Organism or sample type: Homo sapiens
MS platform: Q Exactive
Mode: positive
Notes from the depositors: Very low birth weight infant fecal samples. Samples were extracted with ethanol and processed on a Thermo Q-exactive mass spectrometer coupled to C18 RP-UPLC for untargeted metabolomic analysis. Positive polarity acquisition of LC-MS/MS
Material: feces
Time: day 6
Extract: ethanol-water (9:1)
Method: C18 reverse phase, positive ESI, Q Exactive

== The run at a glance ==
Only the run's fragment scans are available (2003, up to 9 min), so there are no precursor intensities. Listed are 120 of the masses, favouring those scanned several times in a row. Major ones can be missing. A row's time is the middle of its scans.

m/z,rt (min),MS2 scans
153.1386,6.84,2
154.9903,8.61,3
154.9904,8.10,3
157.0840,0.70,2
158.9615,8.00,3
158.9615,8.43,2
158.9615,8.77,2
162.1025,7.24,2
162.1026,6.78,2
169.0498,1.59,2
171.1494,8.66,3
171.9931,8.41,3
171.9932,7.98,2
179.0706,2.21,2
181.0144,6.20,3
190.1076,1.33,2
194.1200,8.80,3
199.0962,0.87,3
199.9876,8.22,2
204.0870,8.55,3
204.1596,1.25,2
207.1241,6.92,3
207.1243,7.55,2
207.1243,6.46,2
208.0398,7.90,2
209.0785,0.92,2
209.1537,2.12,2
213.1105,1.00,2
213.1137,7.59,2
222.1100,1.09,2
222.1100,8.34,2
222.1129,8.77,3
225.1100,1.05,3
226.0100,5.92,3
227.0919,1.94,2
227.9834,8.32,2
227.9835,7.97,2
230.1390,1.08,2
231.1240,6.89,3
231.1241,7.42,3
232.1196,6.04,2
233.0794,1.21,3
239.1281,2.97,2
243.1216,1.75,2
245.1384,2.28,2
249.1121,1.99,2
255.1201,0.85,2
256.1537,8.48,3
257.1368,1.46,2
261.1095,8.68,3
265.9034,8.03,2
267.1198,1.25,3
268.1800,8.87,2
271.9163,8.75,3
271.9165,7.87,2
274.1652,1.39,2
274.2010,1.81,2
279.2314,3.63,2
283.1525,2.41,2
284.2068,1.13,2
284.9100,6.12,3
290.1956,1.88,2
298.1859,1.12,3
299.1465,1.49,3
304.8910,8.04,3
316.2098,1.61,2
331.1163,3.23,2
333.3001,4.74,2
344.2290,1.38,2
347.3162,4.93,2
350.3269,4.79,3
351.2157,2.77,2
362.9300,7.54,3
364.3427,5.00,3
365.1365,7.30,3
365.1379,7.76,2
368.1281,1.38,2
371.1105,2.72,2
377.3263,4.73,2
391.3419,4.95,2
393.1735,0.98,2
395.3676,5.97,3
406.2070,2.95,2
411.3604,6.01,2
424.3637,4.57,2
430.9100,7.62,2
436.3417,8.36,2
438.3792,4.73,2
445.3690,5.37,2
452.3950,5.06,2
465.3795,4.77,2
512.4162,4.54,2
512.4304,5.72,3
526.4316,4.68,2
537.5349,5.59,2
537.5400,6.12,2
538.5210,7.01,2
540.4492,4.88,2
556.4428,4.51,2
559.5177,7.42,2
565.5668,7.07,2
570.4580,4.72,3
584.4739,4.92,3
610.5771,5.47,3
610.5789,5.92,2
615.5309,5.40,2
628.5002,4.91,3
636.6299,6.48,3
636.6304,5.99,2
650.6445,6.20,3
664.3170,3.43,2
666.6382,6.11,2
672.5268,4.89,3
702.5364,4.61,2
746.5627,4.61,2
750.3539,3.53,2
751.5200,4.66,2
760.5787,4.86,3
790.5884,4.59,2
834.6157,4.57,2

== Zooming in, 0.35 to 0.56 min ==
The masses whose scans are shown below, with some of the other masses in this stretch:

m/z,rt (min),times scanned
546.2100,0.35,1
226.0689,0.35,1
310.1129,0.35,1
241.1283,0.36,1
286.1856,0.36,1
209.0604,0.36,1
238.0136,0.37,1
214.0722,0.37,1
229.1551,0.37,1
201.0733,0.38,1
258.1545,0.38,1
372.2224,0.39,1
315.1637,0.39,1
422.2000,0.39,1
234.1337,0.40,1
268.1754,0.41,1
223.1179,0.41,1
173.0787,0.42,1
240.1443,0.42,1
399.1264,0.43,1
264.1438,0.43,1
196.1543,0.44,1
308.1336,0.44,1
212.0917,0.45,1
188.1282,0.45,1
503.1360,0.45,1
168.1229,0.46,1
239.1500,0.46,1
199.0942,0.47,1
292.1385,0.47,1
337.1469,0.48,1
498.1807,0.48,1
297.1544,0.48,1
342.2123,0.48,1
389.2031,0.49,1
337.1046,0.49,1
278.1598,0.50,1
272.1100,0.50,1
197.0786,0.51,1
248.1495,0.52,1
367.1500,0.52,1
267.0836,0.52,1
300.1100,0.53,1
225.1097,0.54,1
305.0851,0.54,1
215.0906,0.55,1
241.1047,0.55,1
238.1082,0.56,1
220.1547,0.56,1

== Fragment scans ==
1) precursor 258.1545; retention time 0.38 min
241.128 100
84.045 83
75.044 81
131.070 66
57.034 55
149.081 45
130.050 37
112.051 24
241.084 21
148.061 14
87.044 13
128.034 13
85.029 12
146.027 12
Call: Tentative composition C9H24NO7+.
Annotated peaks:
241.128 C9H21O7+ loss of NH3
149.081 C6H13O4+
131.070 C6H11O3+
87.044 C4H7O2+
85.029 C4H5O2+
75.044 C3H7O2+
57.034 C3H5O+

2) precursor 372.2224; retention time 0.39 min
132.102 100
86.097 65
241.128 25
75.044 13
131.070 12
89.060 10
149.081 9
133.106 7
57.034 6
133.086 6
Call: Formula candidates: C15H34NO9+, score 0.73. Under C15H34NO9+: assigned ions: 241.128 C9H21O7+, 149.081 C6H13O4+, 133.086 C6H13O3+, 131.070 C6H11O3+, 89.060 C4H9O2+, 75.044 C3H7O2+, 57.034 C3H5O+. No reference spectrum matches.

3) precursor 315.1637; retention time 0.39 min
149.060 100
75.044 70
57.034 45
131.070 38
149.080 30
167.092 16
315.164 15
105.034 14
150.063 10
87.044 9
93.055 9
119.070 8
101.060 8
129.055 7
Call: Ion C12H27O9+, likely [M+H]+ of C12H26O9; structure open.
Possible structures for C12H26O9 [M+H]+ (probability):
0.24 OCC(O)COCC(O)COCC(O)COCC(O)CO
0.12 OCC(O)COCC(O)COCC(CO)OCC(O)CO
0.11 3-[2,3-bis(2,3-dihydroxypropoxy)propoxy]propane-1,2-diol, OCC(O)COCC(COCC(O)CO)OCC(O)CO
0.04 OCC(O)COC(CO)COCC(CO)OCC(O)CO
0.49 none of these
Annotated peaks:
315.164 C12H27O9+ precursor
167.092 C6H15O5+ loss of C6H12O4
149.080 C6H13O4+ loss of C6H14O5
149.060 C9H9O2+
131.070 C6H11O3+
129.055 C6H9O3+
119.070 C5H11O3+ loss of C7H16O6
105.034 C7H5O+
101.060 C5H9O2+
93.055 C3H9O3+
87.044 C4H7O2+
75.044 C3H7O2+
57.034 C3H5O+

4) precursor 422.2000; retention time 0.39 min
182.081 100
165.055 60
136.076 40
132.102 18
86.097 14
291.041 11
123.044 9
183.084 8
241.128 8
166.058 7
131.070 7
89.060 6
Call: By mass alone: 136.076 C8H10NO+, 132.102 C6H14NO2+, 131.070 C6H11O3+, 123.044 C7H7O2+, 89.060 C4H9O2+, 86.097 C5H12N+. Possible markers: 136.076 (tyrosine immonium). No formula scored well. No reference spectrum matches.

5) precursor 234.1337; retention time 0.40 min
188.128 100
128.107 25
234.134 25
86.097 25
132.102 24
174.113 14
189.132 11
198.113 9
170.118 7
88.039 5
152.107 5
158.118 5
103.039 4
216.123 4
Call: Ion C10H20NO5+, likely [M+H]+ of C10H19NO5; structure open.
Possible structures for C10H19NO5 [M+H]+ (probability):
0.16 CC(C)CC(NCC(O)CC(=O)O)C(=O)O (in silico)
0.11 CC(C)CC(NCCC(O)C(=O)O)C(=O)O
0.73 none of these
Annotated peaks:
234.134 C10H20NO5+ precursor
216.123 C10H18NO4+ loss of H2O
198.113 C10H16NO3+ loss of 2 H2O
188.128 C9H18NO3+ loss of CH2O2
174.113 C8H16NO3+ loss of C2H4O2
170.118 C9H16NO2+ loss of CH2O2 + H2O
158.118 C8H16NO2+ loss of C2H4O3
152.107 C9H14NO+
132.102 C6H14NO2+ loss of C4H6O3
128.107 C7H14NO+ loss of C3H6O4
103.039 C4H7O3+ loss of C6H13NO2
88.039 C3H6NO2+ loss of C7H14O3
86.097 C5H12N+ loss of C5H8O5

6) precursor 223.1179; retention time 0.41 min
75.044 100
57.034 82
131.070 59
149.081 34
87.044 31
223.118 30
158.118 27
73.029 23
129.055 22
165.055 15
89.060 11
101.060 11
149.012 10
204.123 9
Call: The ion is C9H19O6+.
Annotated peaks:
223.118 C9H19O6+ precursor
149.081 C6H13O4+ loss of C3H6O2
131.070 C6H11O3+ loss of C3H8O3
129.055 C6H9O3+
101.060 C5H9O2+ loss of C4H10O4
89.060 C4H9O2+ loss of C5H10O4
87.044 C4H7O2+ loss of C5H12O4
75.044 C3H7O2+ loss of C6H12O4
73.029 C3H5O2+ loss of C6H14O4
57.034 C3H5O+ loss of C6H14O5

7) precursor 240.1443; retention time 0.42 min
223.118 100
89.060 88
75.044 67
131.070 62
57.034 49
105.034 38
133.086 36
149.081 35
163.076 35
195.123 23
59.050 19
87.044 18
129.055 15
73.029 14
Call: The ion is C9H22NO6+.
Annotated peaks:
223.118 C9H19O6+ loss of NH3
195.123 C8H19O5+ loss of CH3NO
149.081 C6H13O4+ loss of C3H9NO2
133.086 C6H13O3+ loss of C3H9NO3
131.070 C6H11O3+
129.055 C6H9O3+
105.034 C7H5O+
89.060 C4H9O2+ loss of C5H13NO4
87.044 C4H7O2+
75.044 C3H7O2+ loss of C6H15NO4
73.029 C3H5O2+
59.050 C3H7O+ loss of C6H15NO5
57.034 C3H5O+

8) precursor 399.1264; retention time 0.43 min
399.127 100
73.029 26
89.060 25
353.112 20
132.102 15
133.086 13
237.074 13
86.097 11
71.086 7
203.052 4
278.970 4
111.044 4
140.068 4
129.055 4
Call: Mass differences fit C6H10O5 to 237.074. By mass alone: 133.086 C6H13O3+, 129.055 C6H9O3+, 89.060 C4H9O2+, 86.097 C5H12N+, 73.029 C3H5O2+, 71.086 C5H11+. Possible markers: 133.086 (polyethylene glycol unit), 89.060 (polyethylene glycol unit), 86.097 (leucine or isoleucine immonium). No formula scored well. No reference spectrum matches.

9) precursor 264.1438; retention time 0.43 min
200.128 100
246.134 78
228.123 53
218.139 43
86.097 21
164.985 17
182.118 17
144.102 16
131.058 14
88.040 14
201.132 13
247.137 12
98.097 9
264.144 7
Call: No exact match. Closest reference: a known compound, CC(C)CC(NC(C=O)C(O)C(O)C(O)CO)C(=O)O ([M+H]+ 294.1547), shifted by -30.0106 (-CH2O). Likely C11H21NO6, observed as [M+H]+. Treat the relationship as a lead only.
Annotated peaks:
264.144 C11H22NO6+ precursor
246.134 C11H20NO5+ loss of H2O
228.123 C11H18NO4+ loss of 2 H2O
218.139 C10H20NO4+ loss of CH2O2
200.128 C10H18NO3+ loss of CH2O2 + H2O
182.118 C10H16NO2+
144.102 C7H14NO2+ loss of C4H8O4
98.097 C6H12N+ loss of C5H10O6
88.040 C3H6NO2+ loss of C8H16O4
86.097 C5H12N+ loss of C6H10O6

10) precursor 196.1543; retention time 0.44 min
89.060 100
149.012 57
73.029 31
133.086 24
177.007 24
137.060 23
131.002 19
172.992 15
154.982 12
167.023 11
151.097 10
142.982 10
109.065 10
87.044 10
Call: [M+NH4]+ of C8H18O4; best candidate, uncertain: 2-[2-(2-Ethoxyethoxy)ethoxy]ethanol, CCOCCOCCOCCO.

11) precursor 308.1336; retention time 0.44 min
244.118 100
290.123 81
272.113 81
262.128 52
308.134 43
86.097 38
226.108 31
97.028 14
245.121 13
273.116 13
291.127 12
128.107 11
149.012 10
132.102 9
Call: Ion C12H22NO8+, likely [M+H]+ of C12H21NO8; structure open. Class: Carboxylic acids and derivatives.
Possible structures for C12H21NO8 [M+H]+ (probability):
0.10 CC(C)CC(NC(=O)C1OC(O)C(O)C(O)C1O)C(=O)O (in silico)
0.90 none of these
Annotated peaks:
308.134 C12H22NO8+ precursor
290.123 C12H20NO7+ loss of H2O
272.113 C12H18NO6+ loss of 2 H2O
262.128 C11H20NO6+ loss of CH2O2
244.118 C11H18NO5+ loss of CH2O2 + H2O
226.108 C11H16NO4+
132.102 C6H14NO2+ loss of C6H8O6
128.107 C7H14NO+ loss of C5H8O7
97.028 C5H5O2+
86.097 C5H12N+

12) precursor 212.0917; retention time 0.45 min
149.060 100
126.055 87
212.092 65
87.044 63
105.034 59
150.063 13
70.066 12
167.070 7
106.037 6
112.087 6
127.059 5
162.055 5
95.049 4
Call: The ion is C10H14NO4+.
Annotated peaks:
212.092 C10H14NO4+ precursor
167.070 C9H11O3+ loss of CH3NO
162.055 C9H8NO2+
149.060 C9H9O2+ loss of CH5NO2
126.055 C6H8NO2+ loss of C4H6O2
105.034 C7H5O+ loss of C3H9NO3
95.049 C6H7O+ loss of C4H7NO3
87.044 C4H7O2+ loss of C6H7NO2
70.066 C4H8N+ loss of C6H6O4

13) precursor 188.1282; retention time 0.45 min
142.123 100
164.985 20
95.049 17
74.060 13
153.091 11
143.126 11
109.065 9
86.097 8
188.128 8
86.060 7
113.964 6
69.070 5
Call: The ion is C9H18NO3+. May be an in-source fragment.
Annotated peaks:
188.128 C9H18NO3+ precursor
153.091 C9H13O2+ loss of H2O + NH3
142.123 C8H16NO+ loss of CH2O2
109.065 C7H9O+
95.049 C6H7O+
86.097 C5H12N+ loss of C4H6O3
86.060 C4H8NO+ loss of C5H10O2
74.060 C3H8NO+ loss of C6H10O2
69.070 C5H9+ loss of C4H9NO3

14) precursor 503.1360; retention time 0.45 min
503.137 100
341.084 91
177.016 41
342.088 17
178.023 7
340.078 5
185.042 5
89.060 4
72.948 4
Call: Ion C19H28NaO14+, likely [M+Na]+ of C19H28O14; structure open.
Possible structures for C19H28O14 [M+Na]+ (probability):
0.11 COc1cc(O)cc(OC2OC(CO)C(O)C(O)C2O)c1OC1OC(CO)C(O)C(O)C1O (in silico)
0.04 COc1c(OC2OC(CO)C(O)C(O)C2O)ccc(OC2OC(CO)C(O)C(O)C2O)c1O (in silico)
0.04 COc1cc(OC2OC(CO)C(O)C(O)C2O)cc(O)c1OC1OC(CO)C(O)C(O)C1O (in silico)
0.81 none of these
Annotated peaks:
503.137 C19H28NaO14+ precursor
341.084 C13H18NaO9+ loss of C6H10O5
185.042 C6H10NaO5+
177.016 C7H6NaO4+
89.060 C4H9O2+

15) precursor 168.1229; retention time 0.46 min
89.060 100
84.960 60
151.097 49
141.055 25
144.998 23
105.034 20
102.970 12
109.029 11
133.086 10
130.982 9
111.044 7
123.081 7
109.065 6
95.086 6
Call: [M+NH4]+ of C6H14O4; best candidate, uncertain: Triethylene glycol, OCCOCCOCCO.
Possible structures for C6H14O4 [M+NH4]+ (probability):
0.69 Triethylene glycol, OCCOCCOCCO
0.31 none of these
Annotated peaks:
151.097 C6H15O4+ loss of NH3
133.086 C6H13O3+ loss of H2O + NH3
89.060 C4H9O2+

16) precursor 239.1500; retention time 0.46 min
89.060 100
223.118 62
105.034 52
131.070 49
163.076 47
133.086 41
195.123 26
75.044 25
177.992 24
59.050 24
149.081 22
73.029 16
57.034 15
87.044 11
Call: [M+H]+ of C10H22O6; best candidate, uncertain: pentaethylene glycol, OCCOCCOCCOCCOCCO. This scan alone may not settle the call.
Possible structures for C10H22O6 [M+H]+ (probability):
0.56 pentaethylene glycol, OCCOCCOCCOCCOCCO
0.44 none of these
Annotated peaks:
223.118 C9H19O6+ loss of CH4
195.123 C8H19O5+ loss of C2H4O
149.081 C6H13O4+ loss of C4H10O2
133.086 C6H13O3+ loss of C4H10O3
131.070 C6H11O3+
105.034 C7H5O+
89.060 C4H9O2+ loss of C6H14O4
87.044 C4H7O2+
75.044 C3H7O2+ loss of C7H16O4
73.029 C3H5O2+
59.050 C3H7O+ loss of C7H16O5
57.034 C3H5O+

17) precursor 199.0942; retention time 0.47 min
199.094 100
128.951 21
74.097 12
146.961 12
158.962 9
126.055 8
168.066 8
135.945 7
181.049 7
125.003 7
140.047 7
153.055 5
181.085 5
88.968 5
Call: Ion C8H16NaO4+, likely [M+Na]+ of C8H16O4; structure open.

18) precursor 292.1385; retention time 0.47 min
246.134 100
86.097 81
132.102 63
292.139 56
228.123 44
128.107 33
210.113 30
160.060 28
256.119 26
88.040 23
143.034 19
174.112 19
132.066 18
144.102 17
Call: Ion C12H22NO7+, likely [M+H]+ of C12H21NO7; structure open.
Possible structures for C12H21NO7 [M+H]+ (probability):
0.06 CC(C)CC(N=CC1(O)OCC(O)C(O)C1O)C(=O)O
0.04 CC(C)CC(NCC1(O)OC(CO)C(=O)C1O)C(=O)O (in silico)
0.90 none of these
Annotated peaks:
292.139 C12H22NO7+ precursor
256.119 C12H18NO5+ loss of 2 H2O
246.134 C11H20NO5+ loss of CH2O2
228.123 C11H18NO4+ loss of CH2O2 + H2O
210.113 C11H16NO3+
174.112 C8H16NO3+ loss of C4H6O4
160.060 C6H10NO4+ loss of C6H12O3
144.102 C7H14NO2+ loss of C5H8O5
143.034 C6H7O4+ loss of C6H15NO3
132.102 C6H14NO2+ loss of C6H8O5
132.066 C5H10NO3+ loss of C7H12O4
128.107 C7H14NO+ loss of C5H8O6
88.040 C3H6NO2+
86.097 C5H12N+

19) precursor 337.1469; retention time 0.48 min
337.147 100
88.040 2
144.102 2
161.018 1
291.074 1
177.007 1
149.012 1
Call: The ion is C12H26NaO9+. Another ion of the same compound would help confirm this.

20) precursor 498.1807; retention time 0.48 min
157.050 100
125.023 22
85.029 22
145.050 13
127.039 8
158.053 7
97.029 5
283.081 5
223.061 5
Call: Appears at about the same time as scan 14, and together they fit one molecule, C19H28O14, as [M+Na]+ there and [M+NH4]+ here. The ion is then C19H32NO14+.
Annotated peaks:
223.061 C11H11O5+
157.050 C7H9O4+
145.050 C6H9O4+
127.039 C6H7O3+
97.029 C5H5O2+
85.029 C4H5O2+

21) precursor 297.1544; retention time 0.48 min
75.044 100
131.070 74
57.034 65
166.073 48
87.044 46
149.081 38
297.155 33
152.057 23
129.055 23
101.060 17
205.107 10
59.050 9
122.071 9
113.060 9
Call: The ion is C12H25O8+.
Annotated peaks:
297.155 C12H25O8+ precursor
205.107 C9H17O5+ loss of C3H8O3
149.081 C6H13O4+ loss of C6H12O4
131.070 C6H11O3+ loss of C6H14O5
129.055 C6H9O3+
113.060 C6H9O2+
101.060 C5H9O2+ loss of C7H16O6
87.044 C4H7O2+
75.044 C3H7O2+
59.050 C3H7O+
57.034 C3H5O+

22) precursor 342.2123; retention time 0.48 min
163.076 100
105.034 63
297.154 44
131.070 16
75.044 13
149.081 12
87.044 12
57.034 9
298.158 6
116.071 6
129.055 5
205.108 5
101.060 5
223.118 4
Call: Tentative composition C14H32NO8+.
Annotated peaks:
297.154 C12H25O8+ loss of C2H7N
223.118 C9H19O6+ loss of C5H13NO2
163.076 C10H11O2+
149.081 C6H13O4+ loss of C8H19NO4
131.070 C6H11O3+
129.055 C6H9O3+
116.071 C5H10NO2+
105.034 C7H5O+
101.060 C5H9O2+
87.044 C4H7O2+
75.044 C3H7O2+
57.034 C3H5O+

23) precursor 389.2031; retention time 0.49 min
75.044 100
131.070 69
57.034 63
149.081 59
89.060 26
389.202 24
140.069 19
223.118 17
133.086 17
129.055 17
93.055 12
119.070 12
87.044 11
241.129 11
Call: Ion C15H33O11+, likely [M+H]+ of C15H32O11; structure open.
Possible structures for C15H32O11 [M+H]+ (probability):
0.10 OCC(O)COCC(O)COCC(O)COCC(O)COCC(O)CO
0.05 OCC(O)COCC(COCC(CO)OCC(O)CO)OCC(O)CO
0.85 none of these
Annotated peaks:
389.202 C15H33O11+ precursor
241.129 C9H21O7+ loss of C6H12O4
223.118 C9H19O6+ loss of C6H14O5
149.081 C6H13O4+
133.086 C6H13O3+
131.070 C6H11O3+
129.055 C6H9O3+
119.070 C5H11O3+
93.055 C3H9O3+
89.060 C4H9O2+
87.044 C4H7O2+
75.044 C3H7O2+
57.034 C3H5O+

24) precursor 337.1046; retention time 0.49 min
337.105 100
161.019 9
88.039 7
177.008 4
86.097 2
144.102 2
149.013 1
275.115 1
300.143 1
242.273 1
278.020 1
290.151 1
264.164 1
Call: By mass alone: 144.102 C7H14NO2+, 88.039 C3H6NO2+, 86.097 C5H12N+. Possible markers: 86.097 (leucine or isoleucine immonium). No formula scored well. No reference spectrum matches.

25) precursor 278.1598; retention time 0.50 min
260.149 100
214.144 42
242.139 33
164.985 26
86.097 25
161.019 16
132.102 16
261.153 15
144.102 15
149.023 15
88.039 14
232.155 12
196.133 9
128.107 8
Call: Ion C12H24NO6+, likely [M+H]+ of C12H23NO6; structure open.
Annotated peaks:
260.149 C12H22NO5+ loss of H2O
242.139 C12H20NO4+ loss of 2 H2O
232.155 C11H22NO4+ loss of CH2O2
214.144 C11H20NO3+ loss of CH2O2 + H2O
196.133 C11H18NO2+
149.023 C8H5O3+
144.102 C7H14NO2+ loss of C5H10O4
132.102 C6H14NO2+ loss of C6H10O4
128.107 C7H14NO+ loss of C5H10O5
88.039 C3H6NO2+ loss of C9H18O4
86.097 C5H12N+ loss of C7H12O6

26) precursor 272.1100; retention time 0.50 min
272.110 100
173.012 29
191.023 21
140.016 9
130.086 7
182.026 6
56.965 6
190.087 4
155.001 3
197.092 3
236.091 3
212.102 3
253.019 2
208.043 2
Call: No formula scored well. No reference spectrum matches.

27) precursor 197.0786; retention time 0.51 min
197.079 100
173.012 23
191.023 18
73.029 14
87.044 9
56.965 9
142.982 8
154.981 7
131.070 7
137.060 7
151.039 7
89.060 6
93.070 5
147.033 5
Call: Tentative composition C8H14NaO4+. This scan alone may not settle the call.

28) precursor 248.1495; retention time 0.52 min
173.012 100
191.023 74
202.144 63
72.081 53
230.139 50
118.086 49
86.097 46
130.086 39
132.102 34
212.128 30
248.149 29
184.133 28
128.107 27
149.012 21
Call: Ion C11H22NO5+, likely [M+H]+ of C11H21NO5; structure open.
Annotated peaks:
248.149 C11H22NO5+ precursor
230.139 C11H20NO4+ loss of H2O
212.128 C11H18NO3+ loss of 2 H2O
202.144 C10H20NO3+ loss of CH2O2
184.133 C10H18NO2+ loss of CH2O2 + H2O
132.102 C6H14NO2+ loss of C5H8O3
130.086 C6H12NO2+ loss of C5H10O3
128.107 C7H14NO+ loss of C4H8O4
118.086 C5H12NO2+ loss of C6H10O3
86.097 C5H12N+ loss of C6H10O5
72.081 C4H10N+ loss of C7H12O5

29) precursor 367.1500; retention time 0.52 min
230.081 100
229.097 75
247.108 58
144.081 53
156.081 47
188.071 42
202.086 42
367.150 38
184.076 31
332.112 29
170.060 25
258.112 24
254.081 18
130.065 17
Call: Mass differences fit H2O + NH3 to 332.112. Formula candidates: C17H23N2O7+, score 0.89. If right, neutral C17H22N2O7, [M+H]+. Under C17H23N2O7+: fragments: 332.112 C17H18NO6+, 258.112 C15H16NO3+, 254.081 C15H12NO3+, 247.108 C13H15N2O3+, 230.081 C13H12NO3+, 229.097 C13H13N2O2+, 202.086 C12H12NO2+, 188.071 C11H10NO2+, 184.076 C12H10NO+, 170.060 C11H8NO+, 156.081 C11H10N+, 144.081 C10H10N+, 130.065 C9H8N+. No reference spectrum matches.

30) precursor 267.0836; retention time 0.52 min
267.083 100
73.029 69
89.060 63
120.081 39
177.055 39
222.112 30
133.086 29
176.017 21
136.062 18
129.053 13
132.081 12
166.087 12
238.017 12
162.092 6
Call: By mass alone: 133.086 C6H13O3+, 132.081 C9H10N+, 120.081 C8H10N+, 89.060 C4H9O2+, 73.029 C3H5O2+. Possible markers: 133.086 (polyethylene glycol unit), 120.081 (phenylalanine immonium), 89.060 (polyethylene glycol unit). No formula scored well. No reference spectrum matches.

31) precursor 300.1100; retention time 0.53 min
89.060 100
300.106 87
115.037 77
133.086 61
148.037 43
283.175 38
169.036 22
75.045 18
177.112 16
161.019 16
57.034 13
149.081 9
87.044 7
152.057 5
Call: By mass alone: 133.086 C6H13O3+, 89.060 C4H9O2+, 87.044 C4H7O2+, 75.045 C3H7O2+, 57.034 C3H5O+. Possible markers: 133.086 (polyethylene glycol unit), 89.060 (polyethylene glycol unit). No formula scored well. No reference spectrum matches.

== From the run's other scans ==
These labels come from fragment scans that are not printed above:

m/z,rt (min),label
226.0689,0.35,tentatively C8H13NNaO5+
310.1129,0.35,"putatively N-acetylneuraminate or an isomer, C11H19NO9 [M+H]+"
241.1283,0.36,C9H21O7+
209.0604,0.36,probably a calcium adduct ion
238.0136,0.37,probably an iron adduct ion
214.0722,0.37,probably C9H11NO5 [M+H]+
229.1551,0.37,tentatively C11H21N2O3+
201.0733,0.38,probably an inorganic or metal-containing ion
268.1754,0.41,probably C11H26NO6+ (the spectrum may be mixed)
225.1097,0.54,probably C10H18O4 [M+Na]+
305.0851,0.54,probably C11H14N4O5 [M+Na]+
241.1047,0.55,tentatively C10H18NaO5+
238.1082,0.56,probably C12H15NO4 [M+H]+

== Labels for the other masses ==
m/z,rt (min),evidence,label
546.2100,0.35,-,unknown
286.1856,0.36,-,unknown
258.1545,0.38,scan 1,tentatively C9H24NO7+
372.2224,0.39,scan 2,unknown
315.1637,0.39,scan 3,probably C12H26O9 [M+H]+
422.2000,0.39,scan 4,unknown
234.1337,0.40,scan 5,probably C10H19NO5 [M+H]+
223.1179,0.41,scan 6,C9H19O6+
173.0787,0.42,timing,"probably [M+Na]+ of the molecule that gives 168.1229 (tentatively Triethylene glycol), usually a lab contaminant"
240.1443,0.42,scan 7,C9H22NO6+
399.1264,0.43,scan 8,unknown
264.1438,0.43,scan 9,probably C11H21NO6 [M+H]+
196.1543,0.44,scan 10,"tentatively 2-[2-(2-Ethoxyethoxy)ethoxy]ethanol, C8H18O4 [M+NH4]+, usually a lab contaminant"
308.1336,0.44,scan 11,probably C12H21NO8 [M+H]+
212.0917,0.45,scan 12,C10H14NO4+
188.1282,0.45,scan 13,C9H18NO3+
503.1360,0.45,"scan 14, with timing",probably [M+Na]+ of the molecule that gives 498.1807 (C19H28O14)
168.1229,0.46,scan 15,"tentatively Triethylene glycol, C6H14O4 [M+NH4]+, usually a lab contaminant"
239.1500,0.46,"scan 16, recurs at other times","tentatively pentaethylene glycol, C10H22O6 [M+H]+, usually a lab contaminant (perhaps background, or a peak's tail)"
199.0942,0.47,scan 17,probably C8H16O4 [M+Na]+
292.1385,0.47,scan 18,probably C12H21NO7 [M+H]+
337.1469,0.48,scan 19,probably C12H26NaO9+
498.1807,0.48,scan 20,probably C19H28O14 [M+NH4]+
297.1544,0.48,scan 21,C12H25O8+
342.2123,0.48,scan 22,tentatively C14H32NO8+
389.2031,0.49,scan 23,probably C15H32O11 [M+H]+
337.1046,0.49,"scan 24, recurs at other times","unknown (perhaps background, or a peak's tail)"
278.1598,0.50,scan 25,probably C12H23NO6 [M+H]+
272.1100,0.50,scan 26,unknown
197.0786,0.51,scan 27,tentatively C8H14NaO4+
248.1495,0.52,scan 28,probably C11H21NO5 [M+H]+
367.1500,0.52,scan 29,unknown
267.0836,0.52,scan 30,unknown
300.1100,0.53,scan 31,unknown
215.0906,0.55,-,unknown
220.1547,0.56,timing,probably [M+NH4]+ of the molecule that gives 225.1097 (C10H18O4)

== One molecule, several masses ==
- At 0.46 min, 2 masses probably come from one molecule, tentatively Triethylene glycol (C6H14O4), usually a lab contaminant: 168.1229 [M+NH4]+ and 173.0787 [M+Na]+.
- At 0.48 min, 2 masses probably come from one molecule, C19H28O14: 498.1807 [M+NH4]+ and 503.1360 [M+Na]+.
- At 0.54 min, 2 masses probably come from one molecule, C10H18O4: 225.1097 [M+Na]+ and 220.1547 [M+NH4]+.